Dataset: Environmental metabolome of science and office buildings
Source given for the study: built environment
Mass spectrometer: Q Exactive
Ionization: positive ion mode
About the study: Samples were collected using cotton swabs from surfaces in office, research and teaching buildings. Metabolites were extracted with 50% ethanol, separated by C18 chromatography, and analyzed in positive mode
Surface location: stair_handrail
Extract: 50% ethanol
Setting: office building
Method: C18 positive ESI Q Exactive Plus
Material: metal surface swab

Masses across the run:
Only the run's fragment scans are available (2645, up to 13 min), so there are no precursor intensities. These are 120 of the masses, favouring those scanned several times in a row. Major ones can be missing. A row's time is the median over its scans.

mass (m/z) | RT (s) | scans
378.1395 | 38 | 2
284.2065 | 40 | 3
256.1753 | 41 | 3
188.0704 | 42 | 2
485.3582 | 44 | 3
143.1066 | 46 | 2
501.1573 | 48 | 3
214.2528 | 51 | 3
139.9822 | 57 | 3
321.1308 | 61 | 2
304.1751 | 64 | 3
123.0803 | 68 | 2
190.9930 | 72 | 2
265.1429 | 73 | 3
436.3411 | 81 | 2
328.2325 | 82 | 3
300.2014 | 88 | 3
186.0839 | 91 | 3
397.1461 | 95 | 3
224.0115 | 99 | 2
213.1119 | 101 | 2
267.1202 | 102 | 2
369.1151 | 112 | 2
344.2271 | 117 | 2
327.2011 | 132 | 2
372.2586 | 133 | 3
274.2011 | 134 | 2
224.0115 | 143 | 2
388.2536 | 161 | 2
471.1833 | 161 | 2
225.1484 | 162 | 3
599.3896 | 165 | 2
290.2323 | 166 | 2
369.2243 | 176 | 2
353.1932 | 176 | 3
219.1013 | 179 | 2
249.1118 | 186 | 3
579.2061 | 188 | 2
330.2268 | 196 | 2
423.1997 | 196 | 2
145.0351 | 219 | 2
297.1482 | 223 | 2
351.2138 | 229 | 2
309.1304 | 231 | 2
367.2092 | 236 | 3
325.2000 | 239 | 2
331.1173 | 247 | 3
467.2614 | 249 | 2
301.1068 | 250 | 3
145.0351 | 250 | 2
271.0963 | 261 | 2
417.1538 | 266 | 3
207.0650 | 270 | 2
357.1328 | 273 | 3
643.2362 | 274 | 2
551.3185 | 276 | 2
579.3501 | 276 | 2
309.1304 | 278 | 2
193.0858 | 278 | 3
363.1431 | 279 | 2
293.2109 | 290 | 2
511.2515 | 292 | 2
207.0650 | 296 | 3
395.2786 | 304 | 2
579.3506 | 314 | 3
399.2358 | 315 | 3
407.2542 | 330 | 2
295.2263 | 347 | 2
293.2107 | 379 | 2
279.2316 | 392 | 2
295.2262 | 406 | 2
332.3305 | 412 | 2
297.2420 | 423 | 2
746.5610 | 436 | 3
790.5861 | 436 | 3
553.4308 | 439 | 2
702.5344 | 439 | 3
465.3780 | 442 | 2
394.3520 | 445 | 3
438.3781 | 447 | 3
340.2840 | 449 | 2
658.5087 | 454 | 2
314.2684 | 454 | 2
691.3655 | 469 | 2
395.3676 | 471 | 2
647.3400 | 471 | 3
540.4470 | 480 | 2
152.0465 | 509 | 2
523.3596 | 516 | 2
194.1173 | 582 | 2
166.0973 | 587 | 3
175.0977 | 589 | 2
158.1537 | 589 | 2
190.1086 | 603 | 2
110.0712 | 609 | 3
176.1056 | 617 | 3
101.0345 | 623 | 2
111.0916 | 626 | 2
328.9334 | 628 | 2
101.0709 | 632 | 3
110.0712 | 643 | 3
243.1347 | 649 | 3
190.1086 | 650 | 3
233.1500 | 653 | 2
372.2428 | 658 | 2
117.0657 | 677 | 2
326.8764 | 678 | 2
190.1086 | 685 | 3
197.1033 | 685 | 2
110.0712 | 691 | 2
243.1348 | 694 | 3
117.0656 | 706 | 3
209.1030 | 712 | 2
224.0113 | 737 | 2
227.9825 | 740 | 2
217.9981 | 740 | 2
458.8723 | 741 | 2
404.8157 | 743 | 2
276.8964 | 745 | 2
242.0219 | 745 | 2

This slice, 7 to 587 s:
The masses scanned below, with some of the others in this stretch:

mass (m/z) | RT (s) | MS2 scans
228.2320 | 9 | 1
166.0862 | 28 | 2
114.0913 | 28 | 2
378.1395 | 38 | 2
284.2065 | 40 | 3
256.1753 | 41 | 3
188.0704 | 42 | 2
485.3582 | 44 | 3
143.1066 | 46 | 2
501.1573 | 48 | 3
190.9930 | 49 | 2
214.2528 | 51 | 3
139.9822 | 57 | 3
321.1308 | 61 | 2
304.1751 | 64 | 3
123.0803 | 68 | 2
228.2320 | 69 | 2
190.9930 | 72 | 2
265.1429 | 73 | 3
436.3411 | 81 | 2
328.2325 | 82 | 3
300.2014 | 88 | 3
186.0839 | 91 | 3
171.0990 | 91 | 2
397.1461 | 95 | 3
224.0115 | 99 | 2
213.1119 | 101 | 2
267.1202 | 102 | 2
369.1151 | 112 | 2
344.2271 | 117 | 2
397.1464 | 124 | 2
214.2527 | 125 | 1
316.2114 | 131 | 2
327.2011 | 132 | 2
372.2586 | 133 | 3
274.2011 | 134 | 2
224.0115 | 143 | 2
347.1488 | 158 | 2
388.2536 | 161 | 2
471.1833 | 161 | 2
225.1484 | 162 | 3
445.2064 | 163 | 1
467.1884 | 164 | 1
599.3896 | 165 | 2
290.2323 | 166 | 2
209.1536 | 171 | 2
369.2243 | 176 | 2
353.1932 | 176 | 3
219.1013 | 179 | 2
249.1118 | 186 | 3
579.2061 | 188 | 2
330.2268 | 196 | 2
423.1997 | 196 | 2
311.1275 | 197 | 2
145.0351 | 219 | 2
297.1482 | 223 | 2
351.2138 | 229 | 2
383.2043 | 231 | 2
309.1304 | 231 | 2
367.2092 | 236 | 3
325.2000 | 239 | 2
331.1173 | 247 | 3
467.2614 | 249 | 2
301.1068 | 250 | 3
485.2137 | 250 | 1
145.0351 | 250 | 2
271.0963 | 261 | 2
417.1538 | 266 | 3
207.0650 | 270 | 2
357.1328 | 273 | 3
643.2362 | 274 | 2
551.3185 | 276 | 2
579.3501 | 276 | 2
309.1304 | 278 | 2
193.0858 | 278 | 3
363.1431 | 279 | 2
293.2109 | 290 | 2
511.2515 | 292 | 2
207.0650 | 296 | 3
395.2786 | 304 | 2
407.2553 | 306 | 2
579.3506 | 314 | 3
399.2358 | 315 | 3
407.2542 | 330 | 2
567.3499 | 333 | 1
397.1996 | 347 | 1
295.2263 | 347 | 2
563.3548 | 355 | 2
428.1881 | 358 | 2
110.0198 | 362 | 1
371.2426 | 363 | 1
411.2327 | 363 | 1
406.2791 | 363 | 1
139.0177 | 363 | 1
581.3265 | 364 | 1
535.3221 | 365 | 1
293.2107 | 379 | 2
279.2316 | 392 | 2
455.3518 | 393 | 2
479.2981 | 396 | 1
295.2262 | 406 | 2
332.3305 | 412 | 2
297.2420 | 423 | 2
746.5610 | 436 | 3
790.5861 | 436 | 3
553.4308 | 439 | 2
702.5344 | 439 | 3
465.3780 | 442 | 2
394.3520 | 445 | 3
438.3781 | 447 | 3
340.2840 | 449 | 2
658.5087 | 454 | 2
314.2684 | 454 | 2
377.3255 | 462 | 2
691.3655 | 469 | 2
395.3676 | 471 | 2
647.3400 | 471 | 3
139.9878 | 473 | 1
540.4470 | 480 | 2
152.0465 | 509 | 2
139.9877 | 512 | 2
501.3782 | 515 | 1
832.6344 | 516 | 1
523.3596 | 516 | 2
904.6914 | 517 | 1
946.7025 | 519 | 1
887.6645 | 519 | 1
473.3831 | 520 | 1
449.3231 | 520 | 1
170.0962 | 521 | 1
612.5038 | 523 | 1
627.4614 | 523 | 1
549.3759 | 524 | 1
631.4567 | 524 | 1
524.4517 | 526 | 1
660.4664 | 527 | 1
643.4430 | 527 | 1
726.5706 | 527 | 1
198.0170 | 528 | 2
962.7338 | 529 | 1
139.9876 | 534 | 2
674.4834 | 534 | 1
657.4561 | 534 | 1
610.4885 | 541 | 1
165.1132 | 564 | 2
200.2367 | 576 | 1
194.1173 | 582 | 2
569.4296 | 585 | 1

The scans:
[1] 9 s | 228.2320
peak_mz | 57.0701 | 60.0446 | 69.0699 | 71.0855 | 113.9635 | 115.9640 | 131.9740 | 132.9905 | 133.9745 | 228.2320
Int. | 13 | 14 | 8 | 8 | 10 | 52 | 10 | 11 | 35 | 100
Ion formula probably C14H30NO+. Another ion of the same compound would help confirm this.

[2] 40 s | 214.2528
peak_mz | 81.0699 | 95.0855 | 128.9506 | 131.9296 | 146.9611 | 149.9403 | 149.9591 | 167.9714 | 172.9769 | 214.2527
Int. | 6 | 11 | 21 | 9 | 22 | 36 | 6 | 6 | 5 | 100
Ion formula probably C14H32N+.

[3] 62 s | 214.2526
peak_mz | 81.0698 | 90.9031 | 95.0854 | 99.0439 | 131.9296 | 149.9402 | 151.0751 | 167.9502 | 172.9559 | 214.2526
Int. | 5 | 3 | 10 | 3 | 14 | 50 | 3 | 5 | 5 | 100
Ion formula probably C14H32N+.

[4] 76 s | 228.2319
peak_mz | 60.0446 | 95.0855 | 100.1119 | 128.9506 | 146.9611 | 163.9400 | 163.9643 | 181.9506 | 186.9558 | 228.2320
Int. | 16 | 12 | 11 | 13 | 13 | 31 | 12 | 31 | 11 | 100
Ion formula probably C14H30NO+. The call may need more than this one scan.

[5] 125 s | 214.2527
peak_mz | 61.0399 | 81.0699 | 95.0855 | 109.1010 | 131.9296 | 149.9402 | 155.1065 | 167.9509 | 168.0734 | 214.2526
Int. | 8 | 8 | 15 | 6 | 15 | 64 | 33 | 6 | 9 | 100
Ion formula probably C14H32N+.

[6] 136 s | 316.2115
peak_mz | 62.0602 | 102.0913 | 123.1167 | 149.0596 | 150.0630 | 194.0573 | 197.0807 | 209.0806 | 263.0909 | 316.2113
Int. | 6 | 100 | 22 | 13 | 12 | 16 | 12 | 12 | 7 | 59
Likely formula C16H29NO5 ([M+H]+, ion C16H30NO5+). Confidence 0.84.
Peaks:
- m/z 62.0602 C2H8NO+
- m/z 102.0913 C5H12NO+
- m/z 123.1167 C9H15+
- m/z 149.0596 C9H9O2+
- m/z 316.2113 C16H30NO5+ (precursor)
Chance of each structure for C16H29NO5 [M+H]+:
- COC(=O)CCC(=O)OCCN1C(C)(C)CC(O)CC1(C)C, p=0.18
- COC(=O)CCC(=O)OC1CC(C)(C)N(CCO)C(C)(C)C1 (in silico), p=0.06
- other, p=0.76

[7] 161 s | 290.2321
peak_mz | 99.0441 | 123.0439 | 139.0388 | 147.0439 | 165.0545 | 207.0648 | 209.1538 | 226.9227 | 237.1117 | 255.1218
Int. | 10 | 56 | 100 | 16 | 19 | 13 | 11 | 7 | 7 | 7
Unassigned.

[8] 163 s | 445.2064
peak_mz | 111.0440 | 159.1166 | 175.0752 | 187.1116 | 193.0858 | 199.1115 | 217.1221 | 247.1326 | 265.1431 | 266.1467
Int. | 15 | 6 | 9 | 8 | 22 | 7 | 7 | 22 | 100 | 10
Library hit: CC(C=CC1(O)C2(C)COC1(C)CC(OC1OC(CO)C(O)C(O)C1O)C2)=CC(=O)O; C21H32O10; [M+H]+. Stereochemistry is not determined. Compound class: Lipids and lipid-like molecules > Prenol lipids.
Peaks:
- m/z 111.0440 C6H7O2+
- m/z 159.1166 C12H15+
- m/z 175.0752 C11H11O2+
- m/z 187.1116 C13H15O+
- m/z 193.0858 C11H13O3+
- m/z 199.1115 C14H15O+
- m/z 217.1221 C14H17O2+
- m/z 247.1326 C15H19O3+
- m/z 265.1431 C15H21O4+

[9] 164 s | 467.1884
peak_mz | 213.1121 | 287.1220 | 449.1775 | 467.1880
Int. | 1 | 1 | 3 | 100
Appears at about the same time as scan 8, and the two masses fit one molecule, C21H32O10, as [M+H]+ there and [M+Na]+ here. That would make the ion C21H32NaO10+.
Peaks:
- m/z 213.1121 C11H17O4+
- m/z 449.1775 C21H30NaO9+ (loss of H2O)
- m/z 467.1880 C21H32NaO10+ (precursor)

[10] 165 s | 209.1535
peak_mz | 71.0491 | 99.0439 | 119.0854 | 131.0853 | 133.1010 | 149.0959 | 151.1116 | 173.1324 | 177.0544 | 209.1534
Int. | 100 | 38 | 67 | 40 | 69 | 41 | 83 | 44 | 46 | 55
Likely formula C13H20O2 ([M+H]+, ion C13H21O2+). Confidence 0.76.
Peaks:
- m/z 71.0491 C4H7O+
- m/z 99.0439 C5H7O2+
- m/z 119.0854 C9H11+ (loss of C4H10O2)
- m/z 131.0853 C10H11+
- m/z 133.1010 C10H13+ (loss of C3H8O2)
- m/z 149.0959 C10H13O+ (loss of C3H8O)
- m/z 151.1116 C10H15O+ (loss of C3H6O)
- m/z 173.1324 C13H17+ (loss of 2 H2O)
- m/z 209.1534 C13H21O2+ (precursor)
Chance of each structure for C13H20O2 [M+H]+:
- CC(=O)C=CC12OC1(C)CCCC2(C)C, p=0.11
- 3,5,5-trimethyl-4-(3-oxobutyl)cyclohex-2-en-1-one, CC(=O)CCC1C(C)=CC(=O)CC1(C)C, p=0.09
- other, p=0.80

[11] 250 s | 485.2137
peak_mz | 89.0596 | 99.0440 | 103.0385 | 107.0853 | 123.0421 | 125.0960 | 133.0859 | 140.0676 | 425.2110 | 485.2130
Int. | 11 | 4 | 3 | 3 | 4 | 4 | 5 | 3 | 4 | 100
Ion formula probably C25H34NaO8+. This scan alone may not settle the call. Confidence 0.68.
Peaks:
- m/z 89.0596 C4H9O2+
- m/z 99.0440 C5H7O2+
- m/z 103.0385 C4H7O3+
- m/z 107.0853 C8H11+
- m/z 123.0421 C5H8NaO2+
- m/z 125.0960 C8H13O+
- m/z 133.0859 C6H13O3+
- m/z 485.2130 C25H34NaO8+ (precursor)

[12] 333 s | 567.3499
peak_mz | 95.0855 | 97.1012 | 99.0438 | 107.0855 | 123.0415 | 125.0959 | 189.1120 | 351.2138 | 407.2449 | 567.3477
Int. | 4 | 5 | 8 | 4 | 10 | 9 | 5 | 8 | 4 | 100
Fragments with one fitting formula: 125.0959 C8H13O+, 107.0855 C8H11+, 99.0438 C5H7O2+, 97.1012 C7H13+, 95.0855 C7H11+. Candidate ion formulas, none certain: C29H52NaO9+ 0.20.

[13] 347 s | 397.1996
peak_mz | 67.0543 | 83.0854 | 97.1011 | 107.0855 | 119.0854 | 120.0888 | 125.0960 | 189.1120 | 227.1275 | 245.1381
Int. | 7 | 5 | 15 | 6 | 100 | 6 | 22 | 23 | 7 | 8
Candidate ion formulas, none certain: C24H29O5+ 0.51. Assuming C24H29O5+: assigned ions: 245.1381 C12H21O5+, 227.1275 C12H19O4+, 189.1120 C9H17O4+, 125.0960 C8H13O+, 119.0854 C9H11+, 107.0855 C8H11+, 97.1011 C7H13+, 83.0854 C6H11+, 67.0543 C5H7+.

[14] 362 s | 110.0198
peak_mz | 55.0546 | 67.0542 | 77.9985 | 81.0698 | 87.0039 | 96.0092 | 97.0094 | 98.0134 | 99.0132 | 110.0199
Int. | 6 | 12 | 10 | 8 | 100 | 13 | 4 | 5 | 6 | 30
Not annotated.

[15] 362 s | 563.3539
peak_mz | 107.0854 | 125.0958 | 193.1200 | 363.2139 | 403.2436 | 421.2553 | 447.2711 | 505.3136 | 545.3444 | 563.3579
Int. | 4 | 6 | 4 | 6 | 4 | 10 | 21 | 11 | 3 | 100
Likely formula C30H52O8 ([M+Na]+, ion C30H52NaO8+). Confidence 0.77.
Peaks:
- m/z 107.0854 C8H11+
- m/z 125.0958 C8H13O+
- m/z 193.1200 C10H18NaO2+
- m/z 363.2139 C19H32NaO5+
- m/z 403.2436 C22H36NaO5+
- m/z 421.2553 C22H38NaO6+
- m/z 447.2711 C24H40NaO6+
- m/z 545.3444 C30H50NaO7+ (loss of H2O)
- m/z 563.3579 C30H52NaO8+ (precursor)

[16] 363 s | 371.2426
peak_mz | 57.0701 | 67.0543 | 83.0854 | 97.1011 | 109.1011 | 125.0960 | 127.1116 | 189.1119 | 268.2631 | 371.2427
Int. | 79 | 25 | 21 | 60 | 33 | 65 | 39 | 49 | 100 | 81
Ion formula probably C20H35O6+. Confidence 0.88.
Peaks:
- m/z 57.0701 C4H9+
- m/z 67.0543 C5H7+
- m/z 83.0854 C6H11+
- m/z 97.1011 C7H13+
- m/z 109.1011 C8H13+
- m/z 125.0960 C8H13O+
- m/z 127.1116 C8H15O+
- m/z 189.1119 C9H17O4+
- m/z 371.2427 C20H35O6+ (precursor)

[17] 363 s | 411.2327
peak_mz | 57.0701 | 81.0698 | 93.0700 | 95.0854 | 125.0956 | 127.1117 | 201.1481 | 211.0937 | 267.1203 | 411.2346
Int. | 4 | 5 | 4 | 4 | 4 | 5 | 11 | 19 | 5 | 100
Likely formula C20H36O7 ([M+Na]+, ion C20H36NaO7+). Confidence 0.79.
Peaks:
- m/z 57.0701 C4H9+
- m/z 81.0698 C6H9+
- m/z 93.0700 C7H9+
- m/z 95.0854 C7H11+
- m/z 125.0956 C8H13O+
- m/z 127.1117 C8H15O+
- m/z 201.1481 C11H21O3+
- m/z 211.0937 C9H16NaO4+
- m/z 267.1203 C12H20NaO5+
- m/z 411.2346 C20H36NaO7+ (precursor)

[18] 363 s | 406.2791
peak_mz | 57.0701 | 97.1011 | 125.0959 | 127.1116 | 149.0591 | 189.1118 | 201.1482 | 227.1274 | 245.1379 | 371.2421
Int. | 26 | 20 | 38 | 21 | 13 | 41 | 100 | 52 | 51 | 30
Ion formula probably C20H40NO7+.
Peaks:
- m/z 57.0701 C4H9+
- m/z 97.1011 C7H13+
- m/z 125.0959 C8H13O+
- m/z 127.1116 C8H15O+
- m/z 149.0591 C9H9O2+
- m/z 189.1118 C9H17O4+
- m/z 201.1482 C11H21O3+
- m/z 245.1379 C12H21O5+
- m/z 371.2421 C20H35O6+ (loss of H2O + NH3)

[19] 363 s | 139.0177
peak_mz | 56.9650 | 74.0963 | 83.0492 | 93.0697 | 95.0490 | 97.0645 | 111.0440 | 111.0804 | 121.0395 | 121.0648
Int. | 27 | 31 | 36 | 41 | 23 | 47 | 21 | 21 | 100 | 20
No annotation.

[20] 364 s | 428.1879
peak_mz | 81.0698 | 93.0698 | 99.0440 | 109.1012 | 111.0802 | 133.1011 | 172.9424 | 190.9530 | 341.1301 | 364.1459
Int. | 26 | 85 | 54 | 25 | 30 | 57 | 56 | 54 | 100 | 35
Fragments with one fitting formula: 133.1011 C10H13+, 111.0802 C7H11O+, 109.1012 C8H13+, 99.0440 C5H7O2+, 93.0698 C7H9+, 81.0698 C6H9+.

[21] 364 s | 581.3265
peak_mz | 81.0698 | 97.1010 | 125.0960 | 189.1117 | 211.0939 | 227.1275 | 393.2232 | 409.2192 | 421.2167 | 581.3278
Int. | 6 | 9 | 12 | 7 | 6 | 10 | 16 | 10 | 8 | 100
Ion formula probably C29H50NaO10+. Another ion of the same compound would help confirm this. Confidence 0.65.
Peaks:
- m/z 81.0698 C6H9+
- m/z 97.1010 C7H13+
- m/z 125.0960 C8H13O+
- m/z 189.1117 C9H17O4+
- m/z 211.0939 C9H16NaO4+
- m/z 227.1275 C12H19O4+
- m/z 393.2232 C20H34NaO6+
- m/z 409.2192 C20H34NaO7+
- m/z 581.3278 C29H50NaO10+ (precursor)

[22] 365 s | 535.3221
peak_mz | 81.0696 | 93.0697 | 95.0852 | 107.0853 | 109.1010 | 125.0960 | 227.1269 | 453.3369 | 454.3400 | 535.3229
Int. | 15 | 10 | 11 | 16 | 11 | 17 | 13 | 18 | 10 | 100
Fragments with one fitting formula: 125.0960 C8H13O+, 109.1010 C8H13+, 107.0853 C8H11+, 95.0852 C7H11+, 93.0697 C7H9+, 81.0696 C6H9+.

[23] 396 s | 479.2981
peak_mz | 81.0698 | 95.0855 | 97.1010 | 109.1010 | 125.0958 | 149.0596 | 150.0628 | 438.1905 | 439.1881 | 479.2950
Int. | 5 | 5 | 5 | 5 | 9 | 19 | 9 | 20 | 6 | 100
Fragments with one fitting formula: 125.0958 C8H13O+, 109.1010 C8H13+, 97.1010 C7H13+, 95.0855 C7H11+, 81.0698 C6H9+.

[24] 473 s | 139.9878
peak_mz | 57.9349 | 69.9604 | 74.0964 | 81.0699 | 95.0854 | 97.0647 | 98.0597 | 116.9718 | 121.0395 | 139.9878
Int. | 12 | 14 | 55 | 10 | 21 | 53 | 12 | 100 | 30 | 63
Likely inorganic or metal-containing ion. This scan alone may not settle the call. Confidence 0.78.

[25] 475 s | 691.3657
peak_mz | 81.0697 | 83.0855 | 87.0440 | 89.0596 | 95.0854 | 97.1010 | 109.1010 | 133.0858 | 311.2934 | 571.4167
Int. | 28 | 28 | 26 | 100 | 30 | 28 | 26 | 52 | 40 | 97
Fragments with one fitting formula: 133.0858 C6H13O3+, 109.1010 C8H13+, 97.1010 C7H13+, 95.0854 C7H11+, 89.0596 C4H9O2+, 87.0440 C4H7O2+, 83.0855 C6H11+, 81.0697 C6H9+.

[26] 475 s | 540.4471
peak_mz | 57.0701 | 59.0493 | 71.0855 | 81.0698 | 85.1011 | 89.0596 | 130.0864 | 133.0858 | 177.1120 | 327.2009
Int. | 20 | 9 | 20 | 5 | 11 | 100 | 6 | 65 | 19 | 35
Tentatively CCCCCCCCCCCCCCOCCOCCOCCOCCOCCOCCOCCO or a related isomer (C28H58O8, [M+NH4]+). Confidence 0.58.
Peaks:
- m/z 57.0701 C4H9+
- m/z 59.0493 C3H7O+
- m/z 71.0855 C5H11+
- m/z 81.0698 C6H9+
- m/z 85.1011 C6H13+
- m/z 327.2009 C14H31O8+

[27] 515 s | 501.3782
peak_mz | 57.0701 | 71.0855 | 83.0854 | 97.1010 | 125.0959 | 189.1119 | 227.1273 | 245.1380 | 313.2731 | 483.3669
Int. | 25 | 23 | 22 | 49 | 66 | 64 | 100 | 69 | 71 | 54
Ion formula probably C28H53O7+.
Peaks:
- m/z 57.0701 C4H9+
- m/z 71.0855 C5H11+
- m/z 83.0854 C6H11+
- m/z 97.1010 C7H13+
- m/z 125.0959 C8H13O+
- m/z 189.1119 C9H17O4+
- m/z 227.1273 C12H19O4+
- m/z 245.1380 C12H21O5+
- m/z 313.2731 C19H37O3+
- m/z 483.3669 C28H51O6+ (loss of H2O)

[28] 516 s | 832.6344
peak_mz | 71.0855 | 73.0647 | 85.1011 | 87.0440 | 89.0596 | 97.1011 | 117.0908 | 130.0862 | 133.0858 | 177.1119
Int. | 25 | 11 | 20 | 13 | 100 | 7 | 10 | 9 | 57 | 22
Tentatively CCCCCCCCCCCCCCCCOCCOCCOCCOCCOCCOCCOCCOCCOCCOCCOCCOCCOCCO or a related isomer (C42H86O14, [M+NH4]+). Confidence 0.56. Class: Organooxygen compounds.
Peaks:
- m/z 71.0855 C5H11+
- m/z 73.0647 C4H9O+
- m/z 85.1011 C6H13+
- m/z 87.0440 C4H7O2+
- m/z 89.0596 C4H9O2+
- m/z 97.1011 C7H13+
- m/z 117.0908 C6H13O2+
- m/z 133.0858 C6H13O3+
- m/z 177.1119 C8H17O4+

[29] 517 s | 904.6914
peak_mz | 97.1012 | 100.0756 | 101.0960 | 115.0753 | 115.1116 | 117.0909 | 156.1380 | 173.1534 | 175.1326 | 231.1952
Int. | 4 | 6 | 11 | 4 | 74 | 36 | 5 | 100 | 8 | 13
Ion formula probably C46H98NO15+. Confidence 0.66. Class: Organooxygen compounds.
Peaks:
- m/z 97.1012 C7H13+
- m/z 101.0960 C6H13O+
- m/z 115.0753 C6H11O2+
- m/z 115.1116 C7H15O+
- m/z 117.0909 C6H13O2+
- m/z 156.1380 C9H18NO+
- m/z 173.1534 C10H21O2+
- m/z 175.1326 C9H19O3+
- m/z 231.1952 C13H27O3+
Chance of each structure for C46H94O15 [M+NH4]+:
- CCCCOCC(C)OCC(C)OCC(C)OCC(C)OCC(C)OCC(C)OCC(C)OCC(C)OCC(C)OCC(C)OCC(C)OCC(C)OCC(C)OCC(C)O, p=0.43
- CCCCOC(C)COC(C)COC(C)COC(C)COC(C)COC(C)COC(C)COC(C)COC(C)COC(C)COC(C)COC(C)COC(C)COC(C)CO, p=0.09
- other, p=0.48

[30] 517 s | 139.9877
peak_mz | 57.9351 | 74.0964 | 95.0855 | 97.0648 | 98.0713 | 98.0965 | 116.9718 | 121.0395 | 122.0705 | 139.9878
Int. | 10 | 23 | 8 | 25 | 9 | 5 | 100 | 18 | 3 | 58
Likely inorganic or metal-containing ion. This scan alone may not settle the call. Confidence 0.78.

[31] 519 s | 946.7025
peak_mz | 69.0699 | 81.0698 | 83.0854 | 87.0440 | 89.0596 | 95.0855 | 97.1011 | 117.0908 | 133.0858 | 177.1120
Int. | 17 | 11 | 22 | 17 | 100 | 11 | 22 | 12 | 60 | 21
Tentatively CCCCCCCCC=CCCCCCCCCOCCOCCOCCOCCOCCOCCOCCOCCOCCOCCOCCOCCOCCOCCOCCO or a related isomer (C48H96O16, [M+NH4]+). Confidence 0.51.
Peaks:
- m/z 69.0699 C5H9+
- m/z 81.0698 C6H9+
- m/z 83.0854 C6H11+
- m/z 87.0440 C4H7O2+
- m/z 89.0596 C4H9O2+
- m/z 95.0855 C7H11+
- m/z 97.1011 C7H13+
- m/z 117.0908 C6H13O2+
- m/z 133.0858 C6H13O3+
- m/z 177.1120 C8H17O4+
Chance of each structure for C48H96O16 [M+NH4]+:
- CCCCCCCCC=CCCCCCCCCOCCOCCOCCOCCOCCOCCOCCOCCOCCOCCOCCOCCOCCOCCOCCO, p=0.38
- other, p=0.62

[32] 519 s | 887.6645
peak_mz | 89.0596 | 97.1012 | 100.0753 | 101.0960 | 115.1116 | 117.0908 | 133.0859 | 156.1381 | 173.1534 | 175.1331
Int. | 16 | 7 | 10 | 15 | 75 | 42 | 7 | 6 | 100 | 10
Ion formula probably C46H95O15+. Another ion of the same compound would help confirm this. Confidence 0.69.
Peaks:
- m/z 89.0596 C4H9O2+
- m/z 97.1012 C7H13+
- m/z 101.0960 C6H13O+
- m/z 115.1116 C7H15O+
- m/z 117.0908 C6H13O2+
- m/z 133.0859 C6H13O3+
- m/z 173.1534 C10H21O2+
- m/z 175.1331 C9H19O3+

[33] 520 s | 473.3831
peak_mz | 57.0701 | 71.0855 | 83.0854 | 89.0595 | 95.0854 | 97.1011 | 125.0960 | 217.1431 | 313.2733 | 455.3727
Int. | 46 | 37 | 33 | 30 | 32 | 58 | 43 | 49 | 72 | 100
Ion formula probably C27H53O6+.
Peaks:
- m/z 57.0701 C4H9+
- m/z 71.0855 C5H11+
- m/z 83.0854 C6H11+
- m/z 95.0854 C7H11+
- m/z 97.1011 C7H13+
- m/z 125.0960 C8H13O+
- m/z 217.1431 C11H21O4+
- m/z 313.2733 C19H37O3+
- m/z 455.3727 C27H51O5+ (loss of H2O)

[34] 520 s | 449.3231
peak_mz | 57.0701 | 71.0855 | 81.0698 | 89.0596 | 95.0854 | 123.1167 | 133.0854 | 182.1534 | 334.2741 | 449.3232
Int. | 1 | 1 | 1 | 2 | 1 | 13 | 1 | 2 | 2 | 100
Likely formula C25H46O5 ([M+Na]+, ion C25H46NaO5+). This scan alone may not settle the call. Confidence 0.73.
Peaks:
- m/z 57.0701 C4H9+
- m/z 71.0855 C5H11+
- m/z 81.0698 C6H9+
- m/z 95.0854 C7H11+
- m/z 123.1167 C9H15+
- m/z 449.3232 C25H46NaO5+ (precursor)

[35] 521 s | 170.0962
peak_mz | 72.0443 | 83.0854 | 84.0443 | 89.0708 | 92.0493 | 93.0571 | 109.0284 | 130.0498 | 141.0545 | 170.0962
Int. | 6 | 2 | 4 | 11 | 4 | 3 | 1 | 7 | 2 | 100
Composition C12H12N+; not identified further.

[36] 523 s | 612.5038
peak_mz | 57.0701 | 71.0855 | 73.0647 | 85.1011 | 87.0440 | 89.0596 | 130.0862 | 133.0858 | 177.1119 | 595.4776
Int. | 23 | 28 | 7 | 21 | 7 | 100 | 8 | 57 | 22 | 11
Tentatively CCCCCCCCCCCCOCCOCCOCCOCCOCCOCCOCCOCCOCCCC or a related isomer (C32H66O9, [M+NH4]+). Confidence 0.63.
Peaks:
- m/z 57.0701 C4H9+
- m/z 71.0855 C5H11+
- m/z 73.0647 C4H9O+
- m/z 85.1011 C6H13+
- m/z 87.0440 C4H7O2+
- m/z 595.4776 C32H67O9+ (loss of NH3)

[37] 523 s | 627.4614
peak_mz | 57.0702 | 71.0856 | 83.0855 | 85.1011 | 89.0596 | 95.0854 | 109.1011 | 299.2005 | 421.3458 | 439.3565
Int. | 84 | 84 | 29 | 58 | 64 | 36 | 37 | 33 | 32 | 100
Likely formula C39H62O6 ([M+H]+, ion C39H63O6+). Confidence 0.88. Class: Prenol lipids.
Peaks:
- m/z 57.0702 C4H9+
- m/z 71.0856 C5H11+
- m/z 83.0855 C6H11+
- m/z 85.1011 C6H13+
- m/z 95.0854 C7H11+
- m/z 109.1011 C8H13+
- m/z 299.2005 C20H27O2+
- m/z 421.3458 C30H45O+
- m/z 439.3565 C30H47O2+
Chance of each structure for C39H62O6 [M+H]+:
- C=C(C)C1CCC2(C(=O)OCC)CCC3(C)C(CCC4C5(C)CCC(OC(=O)CC(C)(C)CC(=O)O)C(C)(C)C5CCC43C)C12, p=0.08
- C=C(C)C1CCC2(C(=O)OCCC)CCC3(C)C(CCC4C5(C)CCC(OC(=O)CC(C)(C)C(=O)O)C(C)(C)C5CCC43C)C12, p=0.06
- CC1(C)CCC2(C(=O)O)CCC3(C)C(=CCC4C5(C)CCC(OC(=O)CCCCCCCC(=O)O)C(C)(C)C5CCC43C)C2C1 (in silico), p=0.04
- other, p=0.82

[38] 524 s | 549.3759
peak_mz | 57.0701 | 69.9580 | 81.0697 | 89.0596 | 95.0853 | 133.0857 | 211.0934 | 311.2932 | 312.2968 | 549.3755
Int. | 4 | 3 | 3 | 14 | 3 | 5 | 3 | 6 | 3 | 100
Ion formula probably C30H54NaO7+.
Peaks:
- m/z 57.0701 C4H9+
- m/z 81.0697 C6H9+
- m/z 95.0853 C7H11+
- m/z 211.0934 C9H16NaO4+
- m/z 311.2932 C20H39O2+
- m/z 549.3755 C30H54NaO7+ (precursor)

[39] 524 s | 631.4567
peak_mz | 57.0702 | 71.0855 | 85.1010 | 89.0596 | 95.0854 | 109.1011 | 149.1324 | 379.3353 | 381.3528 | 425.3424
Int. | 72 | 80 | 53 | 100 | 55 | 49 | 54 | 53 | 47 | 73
Likely formula C38H62O7 ([M+H]+, ion C38H63O7+). Confidence 0.89.
Peaks:
- m/z 57.0702 C4H9+
- m/z 71.0855 C5H11+
- m/z 85.1010 C6H13+
- m/z 95.0854 C7H11+
- m/z 109.1011 C8H13+
- m/z 149.1324 C11H17+
- m/z 379.3353 C28H43+
- m/z 425.3424 C29H45O2+

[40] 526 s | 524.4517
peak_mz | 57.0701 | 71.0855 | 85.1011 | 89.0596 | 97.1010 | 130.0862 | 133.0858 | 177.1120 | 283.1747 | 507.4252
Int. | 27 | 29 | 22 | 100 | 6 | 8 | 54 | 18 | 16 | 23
Tentatively CCCCCCCCCCCCCCCCOCCOCCOCCOCCOCCOCCO or a related isomer (C28H58O7, [M+NH4]+). Confidence 0.64.
Peaks:
- m/z 57.0701 C4H9+
- m/z 71.0855 C5H11+
- m/z 85.1011 C6H13+
- m/z 97.1010 C7H13+
- m/z 283.1747 C12H27O7+
- m/z 507.4252 C28H59O7+ (loss of NH3)

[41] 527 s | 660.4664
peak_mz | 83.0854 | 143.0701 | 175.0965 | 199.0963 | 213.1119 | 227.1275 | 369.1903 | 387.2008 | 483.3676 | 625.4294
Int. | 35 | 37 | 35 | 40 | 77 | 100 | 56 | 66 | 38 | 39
Ion formula probably C35H66NO10+.
Peaks:
- m/z 83.0854 C6H11+
- m/z 143.0701 C7H11O3+
- m/z 175.0965 C8H15O4+
- m/z 199.0963 C10H15O4+
- m/z 213.1119 C11H17O4+
- m/z 227.1275 C12H19O4+
- m/z 387.2008 C19H31O8+
- m/z 483.3676 C28H51O6+
- m/z 625.4294 C35H61O9+ (loss of H2O + NH3)

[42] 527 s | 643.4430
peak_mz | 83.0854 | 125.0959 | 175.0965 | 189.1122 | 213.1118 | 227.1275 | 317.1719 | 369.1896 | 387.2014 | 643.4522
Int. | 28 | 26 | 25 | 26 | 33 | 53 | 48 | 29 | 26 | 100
Fragments with one fitting formula: 125.0959 C8H13O+, 83.0854 C6H11+.

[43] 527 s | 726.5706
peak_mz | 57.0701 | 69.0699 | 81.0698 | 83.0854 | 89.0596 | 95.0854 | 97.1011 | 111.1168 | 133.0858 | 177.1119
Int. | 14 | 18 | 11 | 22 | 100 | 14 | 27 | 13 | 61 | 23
Tentatively CCCCCCCCC=CCCCCCCCCOCCOCCOCCOCCOCCOCCOCCOCCOCCOCCO or a related isomer (C38H76O11, [M+NH4]+). Confidence 0.63. Class: Organooxygen compounds.
Peaks:
- m/z 57.0701 C4H9+
- m/z 69.0699 C5H9+
- m/z 81.0698 C6H9+
- m/z 83.0854 C6H11+
- m/z 95.0854 C7H11+
- m/z 97.1011 C7H13+
- m/z 111.1168 C8H15+

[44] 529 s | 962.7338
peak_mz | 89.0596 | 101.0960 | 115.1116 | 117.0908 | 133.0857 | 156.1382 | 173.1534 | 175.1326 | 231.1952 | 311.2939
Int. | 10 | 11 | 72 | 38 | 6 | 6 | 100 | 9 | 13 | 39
Ion formula probably C49H104NO16+. Confidence 0.50.
Peaks:
- m/z 89.0596 C4H9O2+
- m/z 101.0960 C6H13O+
- m/z 115.1116 C7H15O+
- m/z 117.0908 C6H13O2+
- m/z 133.0857 C6H13O3+
- m/z 156.1382 C9H18NO+
- m/z 173.1534 C10H21O2+
- m/z 175.1326 C9H19O3+
- m/z 231.1952 C13H27O3+
- m/z 311.2939 C20H39O2+
Chance of each structure for C49H100O16 [M+NH4]+:
- CCCCOCC(C)OCC(C)OCC(C)OCC(C)OCC(C)OCC(C)OCC(C)OCC(C)OCC(C)OCC(C)OCC(C)OCC(C)OCC(C)OCC(C)OCC(C)O (in silico), p=0.13
- other, p=0.87

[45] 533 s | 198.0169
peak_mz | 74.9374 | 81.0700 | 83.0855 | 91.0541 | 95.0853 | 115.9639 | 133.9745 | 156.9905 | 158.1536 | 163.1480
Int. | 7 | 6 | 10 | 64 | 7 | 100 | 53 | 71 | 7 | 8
Unknown.

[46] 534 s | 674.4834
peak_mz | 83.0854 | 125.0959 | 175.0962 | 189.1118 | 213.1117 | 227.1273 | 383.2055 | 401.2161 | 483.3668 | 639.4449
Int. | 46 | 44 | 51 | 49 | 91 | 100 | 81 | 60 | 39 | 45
Ion formula probably C36H68NO10+.
Peaks:
- m/z 83.0854 C6H11+
- m/z 125.0959 C8H13O+
- m/z 175.0962 C8H15O4+
- m/z 189.1118 C9H17O4+
- m/z 213.1117 C11H17O4+
- m/z 227.1273 C12H19O4+
- m/z 401.2161 C20H33O8+
- m/z 483.3668 C28H51O6+
- m/z 639.4449 C36H63O9+ (loss of H2O + NH3)

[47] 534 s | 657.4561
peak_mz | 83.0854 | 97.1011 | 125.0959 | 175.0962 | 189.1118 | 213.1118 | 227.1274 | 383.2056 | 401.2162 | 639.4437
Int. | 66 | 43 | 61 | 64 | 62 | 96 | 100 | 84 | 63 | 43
Ion formula probably C36H65O10+.
Peaks:
- m/z 83.0854 C6H11+
- m/z 97.1011 C7H13+
- m/z 125.0959 C8H13O+
- m/z 175.0962 C8H15O4+
- m/z 189.1118 C9H17O4+
- m/z 213.1118 C11H17O4+
- m/z 227.1274 C12H19O4+
- m/z 383.2056 C20H31O7+
- m/z 401.2162 C20H33O8+
- m/z 639.4437 C36H63O9+ (loss of H2O)

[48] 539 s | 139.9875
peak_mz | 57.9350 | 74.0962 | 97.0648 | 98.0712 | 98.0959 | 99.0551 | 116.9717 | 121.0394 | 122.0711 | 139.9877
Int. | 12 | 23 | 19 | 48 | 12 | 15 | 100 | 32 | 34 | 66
Likely inorganic or metal-containing ion. This scan alone may not settle the call. Confidence 0.78.

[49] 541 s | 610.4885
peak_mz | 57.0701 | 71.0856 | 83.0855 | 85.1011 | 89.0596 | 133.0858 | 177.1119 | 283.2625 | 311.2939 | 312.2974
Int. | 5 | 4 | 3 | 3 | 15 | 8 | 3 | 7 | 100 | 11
Tentatively CCCCCCCCCCCCCCCCCC(=O)OCCOCCOCCOCCOCCOCCOCCO or a related isomer (C32H64O9, [M+NH4]+). Confidence 0.69.
Peaks:
- m/z 57.0701 C4H9+
- m/z 71.0856 C5H11+
- m/z 283.2625 C18H35O2+
- m/z 311.2939 C20H39O2+

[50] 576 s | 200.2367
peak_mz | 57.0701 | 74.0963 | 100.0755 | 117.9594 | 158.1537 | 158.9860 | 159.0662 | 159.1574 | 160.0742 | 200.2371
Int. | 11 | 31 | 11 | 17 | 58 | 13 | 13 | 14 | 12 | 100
Composition C13H30N+; not identified further.

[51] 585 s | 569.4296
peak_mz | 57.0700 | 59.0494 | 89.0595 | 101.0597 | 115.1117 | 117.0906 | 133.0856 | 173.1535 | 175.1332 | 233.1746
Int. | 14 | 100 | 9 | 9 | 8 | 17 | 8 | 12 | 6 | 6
Fragments with one fitting formula: 173.1535 C10H21O2+, 133.0856 C6H13O3+, 117.0906 C6H13O2+, 115.1117 C7H15O+, 101.0597 C5H9O2+, 89.0595 C4H9O2+, 59.0494 C3H7O+, 57.0700 C4H9+. Candidate ion formulas, none certain: C35H57N2O4+ 0.36.

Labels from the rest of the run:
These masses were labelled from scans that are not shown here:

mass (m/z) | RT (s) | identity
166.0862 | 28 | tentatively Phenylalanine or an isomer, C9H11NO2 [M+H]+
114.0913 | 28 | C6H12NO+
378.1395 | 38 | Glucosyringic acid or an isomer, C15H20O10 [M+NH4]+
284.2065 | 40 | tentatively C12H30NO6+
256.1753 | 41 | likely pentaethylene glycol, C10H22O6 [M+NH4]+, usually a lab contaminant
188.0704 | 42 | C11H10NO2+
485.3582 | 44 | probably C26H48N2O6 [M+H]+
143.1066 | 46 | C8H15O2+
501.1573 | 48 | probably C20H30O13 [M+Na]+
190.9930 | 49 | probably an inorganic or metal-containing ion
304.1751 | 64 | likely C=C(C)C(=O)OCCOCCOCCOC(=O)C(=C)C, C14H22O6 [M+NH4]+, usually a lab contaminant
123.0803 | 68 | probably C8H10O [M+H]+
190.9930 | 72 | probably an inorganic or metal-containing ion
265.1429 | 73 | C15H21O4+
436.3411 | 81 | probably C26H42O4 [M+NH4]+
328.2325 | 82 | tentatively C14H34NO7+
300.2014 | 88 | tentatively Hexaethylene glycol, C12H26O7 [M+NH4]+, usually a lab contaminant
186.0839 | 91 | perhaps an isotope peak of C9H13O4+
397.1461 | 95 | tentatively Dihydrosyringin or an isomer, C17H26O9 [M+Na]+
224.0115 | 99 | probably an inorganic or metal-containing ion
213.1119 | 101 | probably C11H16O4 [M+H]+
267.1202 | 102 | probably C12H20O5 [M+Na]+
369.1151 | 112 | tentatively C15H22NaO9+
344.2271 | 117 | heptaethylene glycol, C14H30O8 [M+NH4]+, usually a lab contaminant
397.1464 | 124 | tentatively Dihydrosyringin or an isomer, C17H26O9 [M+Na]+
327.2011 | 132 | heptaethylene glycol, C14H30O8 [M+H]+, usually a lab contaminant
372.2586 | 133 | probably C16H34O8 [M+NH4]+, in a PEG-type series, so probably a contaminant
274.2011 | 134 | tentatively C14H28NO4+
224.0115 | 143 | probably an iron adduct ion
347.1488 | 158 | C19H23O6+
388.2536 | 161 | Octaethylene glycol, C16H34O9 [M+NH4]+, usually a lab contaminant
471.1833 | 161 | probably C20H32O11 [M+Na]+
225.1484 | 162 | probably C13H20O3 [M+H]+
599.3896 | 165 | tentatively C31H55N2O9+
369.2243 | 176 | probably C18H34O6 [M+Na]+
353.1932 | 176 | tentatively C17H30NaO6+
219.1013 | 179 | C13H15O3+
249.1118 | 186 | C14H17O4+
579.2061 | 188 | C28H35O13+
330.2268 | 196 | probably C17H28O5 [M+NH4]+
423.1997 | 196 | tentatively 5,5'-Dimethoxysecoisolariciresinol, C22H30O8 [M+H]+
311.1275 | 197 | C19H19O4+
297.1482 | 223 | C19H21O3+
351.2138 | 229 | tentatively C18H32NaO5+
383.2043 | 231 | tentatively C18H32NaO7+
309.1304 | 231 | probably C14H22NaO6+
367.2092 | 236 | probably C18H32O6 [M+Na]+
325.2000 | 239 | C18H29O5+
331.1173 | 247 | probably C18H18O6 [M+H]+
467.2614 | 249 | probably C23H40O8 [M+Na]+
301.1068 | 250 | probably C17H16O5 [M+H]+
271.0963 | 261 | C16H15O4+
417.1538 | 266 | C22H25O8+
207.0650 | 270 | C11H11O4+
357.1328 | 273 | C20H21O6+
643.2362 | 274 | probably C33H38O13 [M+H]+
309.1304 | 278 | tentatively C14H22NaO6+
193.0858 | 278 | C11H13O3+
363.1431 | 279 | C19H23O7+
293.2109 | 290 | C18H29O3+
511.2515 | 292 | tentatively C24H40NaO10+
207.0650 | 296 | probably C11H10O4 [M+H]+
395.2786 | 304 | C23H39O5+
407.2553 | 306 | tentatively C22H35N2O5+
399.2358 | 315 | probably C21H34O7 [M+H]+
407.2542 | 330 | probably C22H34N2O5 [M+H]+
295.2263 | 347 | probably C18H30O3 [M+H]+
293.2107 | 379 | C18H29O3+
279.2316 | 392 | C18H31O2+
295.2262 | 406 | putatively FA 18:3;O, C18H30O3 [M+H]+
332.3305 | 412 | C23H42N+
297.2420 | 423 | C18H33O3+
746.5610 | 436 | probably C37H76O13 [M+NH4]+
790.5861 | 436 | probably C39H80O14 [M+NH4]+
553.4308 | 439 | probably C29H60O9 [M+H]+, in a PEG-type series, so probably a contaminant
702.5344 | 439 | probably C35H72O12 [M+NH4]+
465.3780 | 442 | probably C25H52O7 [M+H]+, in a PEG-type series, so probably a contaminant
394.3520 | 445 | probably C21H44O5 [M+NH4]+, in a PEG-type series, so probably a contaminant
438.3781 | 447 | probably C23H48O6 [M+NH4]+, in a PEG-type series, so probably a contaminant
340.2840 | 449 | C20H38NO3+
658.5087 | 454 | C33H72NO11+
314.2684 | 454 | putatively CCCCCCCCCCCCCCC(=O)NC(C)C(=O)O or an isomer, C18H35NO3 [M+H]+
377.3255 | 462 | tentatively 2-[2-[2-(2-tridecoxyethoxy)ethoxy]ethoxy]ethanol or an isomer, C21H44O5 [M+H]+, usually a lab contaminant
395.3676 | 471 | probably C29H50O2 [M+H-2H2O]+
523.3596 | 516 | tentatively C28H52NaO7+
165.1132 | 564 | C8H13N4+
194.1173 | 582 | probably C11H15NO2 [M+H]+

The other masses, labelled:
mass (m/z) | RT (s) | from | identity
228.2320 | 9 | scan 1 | tentatively C14H30NO+
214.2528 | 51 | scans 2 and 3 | tentatively C14H32N+
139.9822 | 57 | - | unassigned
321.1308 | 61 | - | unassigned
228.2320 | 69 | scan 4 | tentatively C14H30NO+
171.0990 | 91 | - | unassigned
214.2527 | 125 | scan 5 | tentatively C14H32N+
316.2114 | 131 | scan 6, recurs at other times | probably C16H29NO5 [M+H]+ (perhaps background, or a peak's tail)
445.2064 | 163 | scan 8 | putatively CC(C=CC1(O)C2(C)COC1(C)CC(OC1OC(CO)C(O)C(O)C1O)C2)=CC(=O)O or an isomer, C21H32O10 [M+H]+
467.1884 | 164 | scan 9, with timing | probably [M+Na]+ of the molecule that gives 445.2064 (C21H32O10)
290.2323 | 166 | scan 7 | unassigned
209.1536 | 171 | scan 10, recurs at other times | probably C13H20O2 [M+H]+ (perhaps background, or a peak's tail)
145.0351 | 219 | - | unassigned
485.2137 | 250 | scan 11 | tentatively C25H34NaO8+
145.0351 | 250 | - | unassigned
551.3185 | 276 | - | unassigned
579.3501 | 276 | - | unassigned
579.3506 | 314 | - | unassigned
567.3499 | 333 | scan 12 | unassigned
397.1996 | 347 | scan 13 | unassigned
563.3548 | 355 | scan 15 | probably C30H52O8 [M+Na]+
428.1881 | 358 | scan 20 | unassigned
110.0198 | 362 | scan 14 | unassigned
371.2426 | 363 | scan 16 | tentatively C20H35O6+
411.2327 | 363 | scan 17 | probably C20H36O7 [M+Na]+
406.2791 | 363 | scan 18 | tentatively C20H40NO7+
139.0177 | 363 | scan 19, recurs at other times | unassigned (perhaps background, or a peak's tail)
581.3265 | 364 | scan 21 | tentatively C29H50NaO10+
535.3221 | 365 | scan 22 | unassigned
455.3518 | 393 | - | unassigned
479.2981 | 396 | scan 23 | unassigned
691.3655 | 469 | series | probably a PEG-type polymer or detergent, in a series 44.026 Da apart in neutral mass
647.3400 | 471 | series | probably a PEG-type polymer or detergent, in a series 44.026 Da apart in neutral mass
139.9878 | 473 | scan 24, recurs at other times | probably an inorganic or metal-containing ion (perhaps background, or a peak's tail)
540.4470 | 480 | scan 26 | tentatively CCCCCCCCCCCCCCOCCOCCOCCOCCOCCOCCOCCO or an isomer, C28H58O8 [M+NH4]+, usually a lab contaminant
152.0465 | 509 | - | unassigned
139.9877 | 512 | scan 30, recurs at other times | probably an inorganic or metal-containing ion (perhaps background, or a peak's tail)
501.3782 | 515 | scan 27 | tentatively C28H53O7+
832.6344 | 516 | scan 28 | tentatively CCCCCCCCCCCCCCCCOCCOCCOCCOCCOCCOCCOCCOCCOCCOCCOCCOCCOCCO or an isomer, C42H86O14 [M+NH4]+, usually a lab contaminant
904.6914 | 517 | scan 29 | tentatively C46H98NO15+
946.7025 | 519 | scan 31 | tentatively CCCCCCCCC=CCCCCCCCCOCCOCCOCCOCCOCCOCCOCCOCCOCCOCCOCCOCCOCCOCCOCCO or an isomer, C48H96O16 [M+NH4]+, usually a lab contaminant
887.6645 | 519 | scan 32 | tentatively C46H95O15+
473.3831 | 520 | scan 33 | tentatively C27H53O6+
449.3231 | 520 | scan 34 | probably C25H46O5 [M+Na]+
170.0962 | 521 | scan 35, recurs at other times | probably C12H12N+ (perhaps background, or a peak's tail)
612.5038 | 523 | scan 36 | tentatively CCCCCCCCCCCCOCCOCCOCCOCCOCCOCCOCCOCCOCCCC or an isomer, C32H66O9 [M+NH4]+, usually a lab contaminant
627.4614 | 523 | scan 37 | probably C39H62O6 [M+H]+
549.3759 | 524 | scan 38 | tentatively C30H54NaO7+
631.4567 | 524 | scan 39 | probably C38H62O7 [M+H]+
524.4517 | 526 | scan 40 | tentatively CCCCCCCCCCCCCCCCOCCOCCOCCOCCOCCOCCO or an isomer, C28H58O7 [M+NH4]+, usually a lab contaminant
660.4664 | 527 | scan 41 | tentatively C35H66NO10+
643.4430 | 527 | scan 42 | unassigned
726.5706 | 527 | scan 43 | tentatively CCCCCCCCC=CCCCCCCCCOCCOCCOCCOCCOCCOCCOCCOCCOCCOCCO or an isomer, C38H76O11 [M+NH4]+, usually a lab contaminant
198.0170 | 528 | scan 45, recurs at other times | unassigned (perhaps background, or a peak's tail)
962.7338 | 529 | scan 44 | tentatively C49H104NO16+
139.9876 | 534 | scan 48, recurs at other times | probably an inorganic or metal-containing ion (perhaps background, or a peak's tail)
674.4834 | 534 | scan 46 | tentatively C36H68NO10+
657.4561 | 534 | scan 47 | tentatively C36H65O10+
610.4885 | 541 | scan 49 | tentatively CCCCCCCCCCCCCCCCCC(=O)OCCOCCOCCOCCOCCOCCOCCO or an isomer, C32H64O9 [M+NH4]+, usually a lab contaminant
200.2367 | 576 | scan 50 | probably C13H30N+
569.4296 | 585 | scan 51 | unassigned

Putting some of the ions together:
- At 163 s, 2 masses probably come from one molecule, putatively CC(C=CC1(O)C2(C)COC1(C)CC(OC1OC(CO)C(O)C(O)C1O)C2)=CC(=O)O or an isomer (C21H32O10): 445.2064 [M+H]+ and 467.1884 [M+Na]+.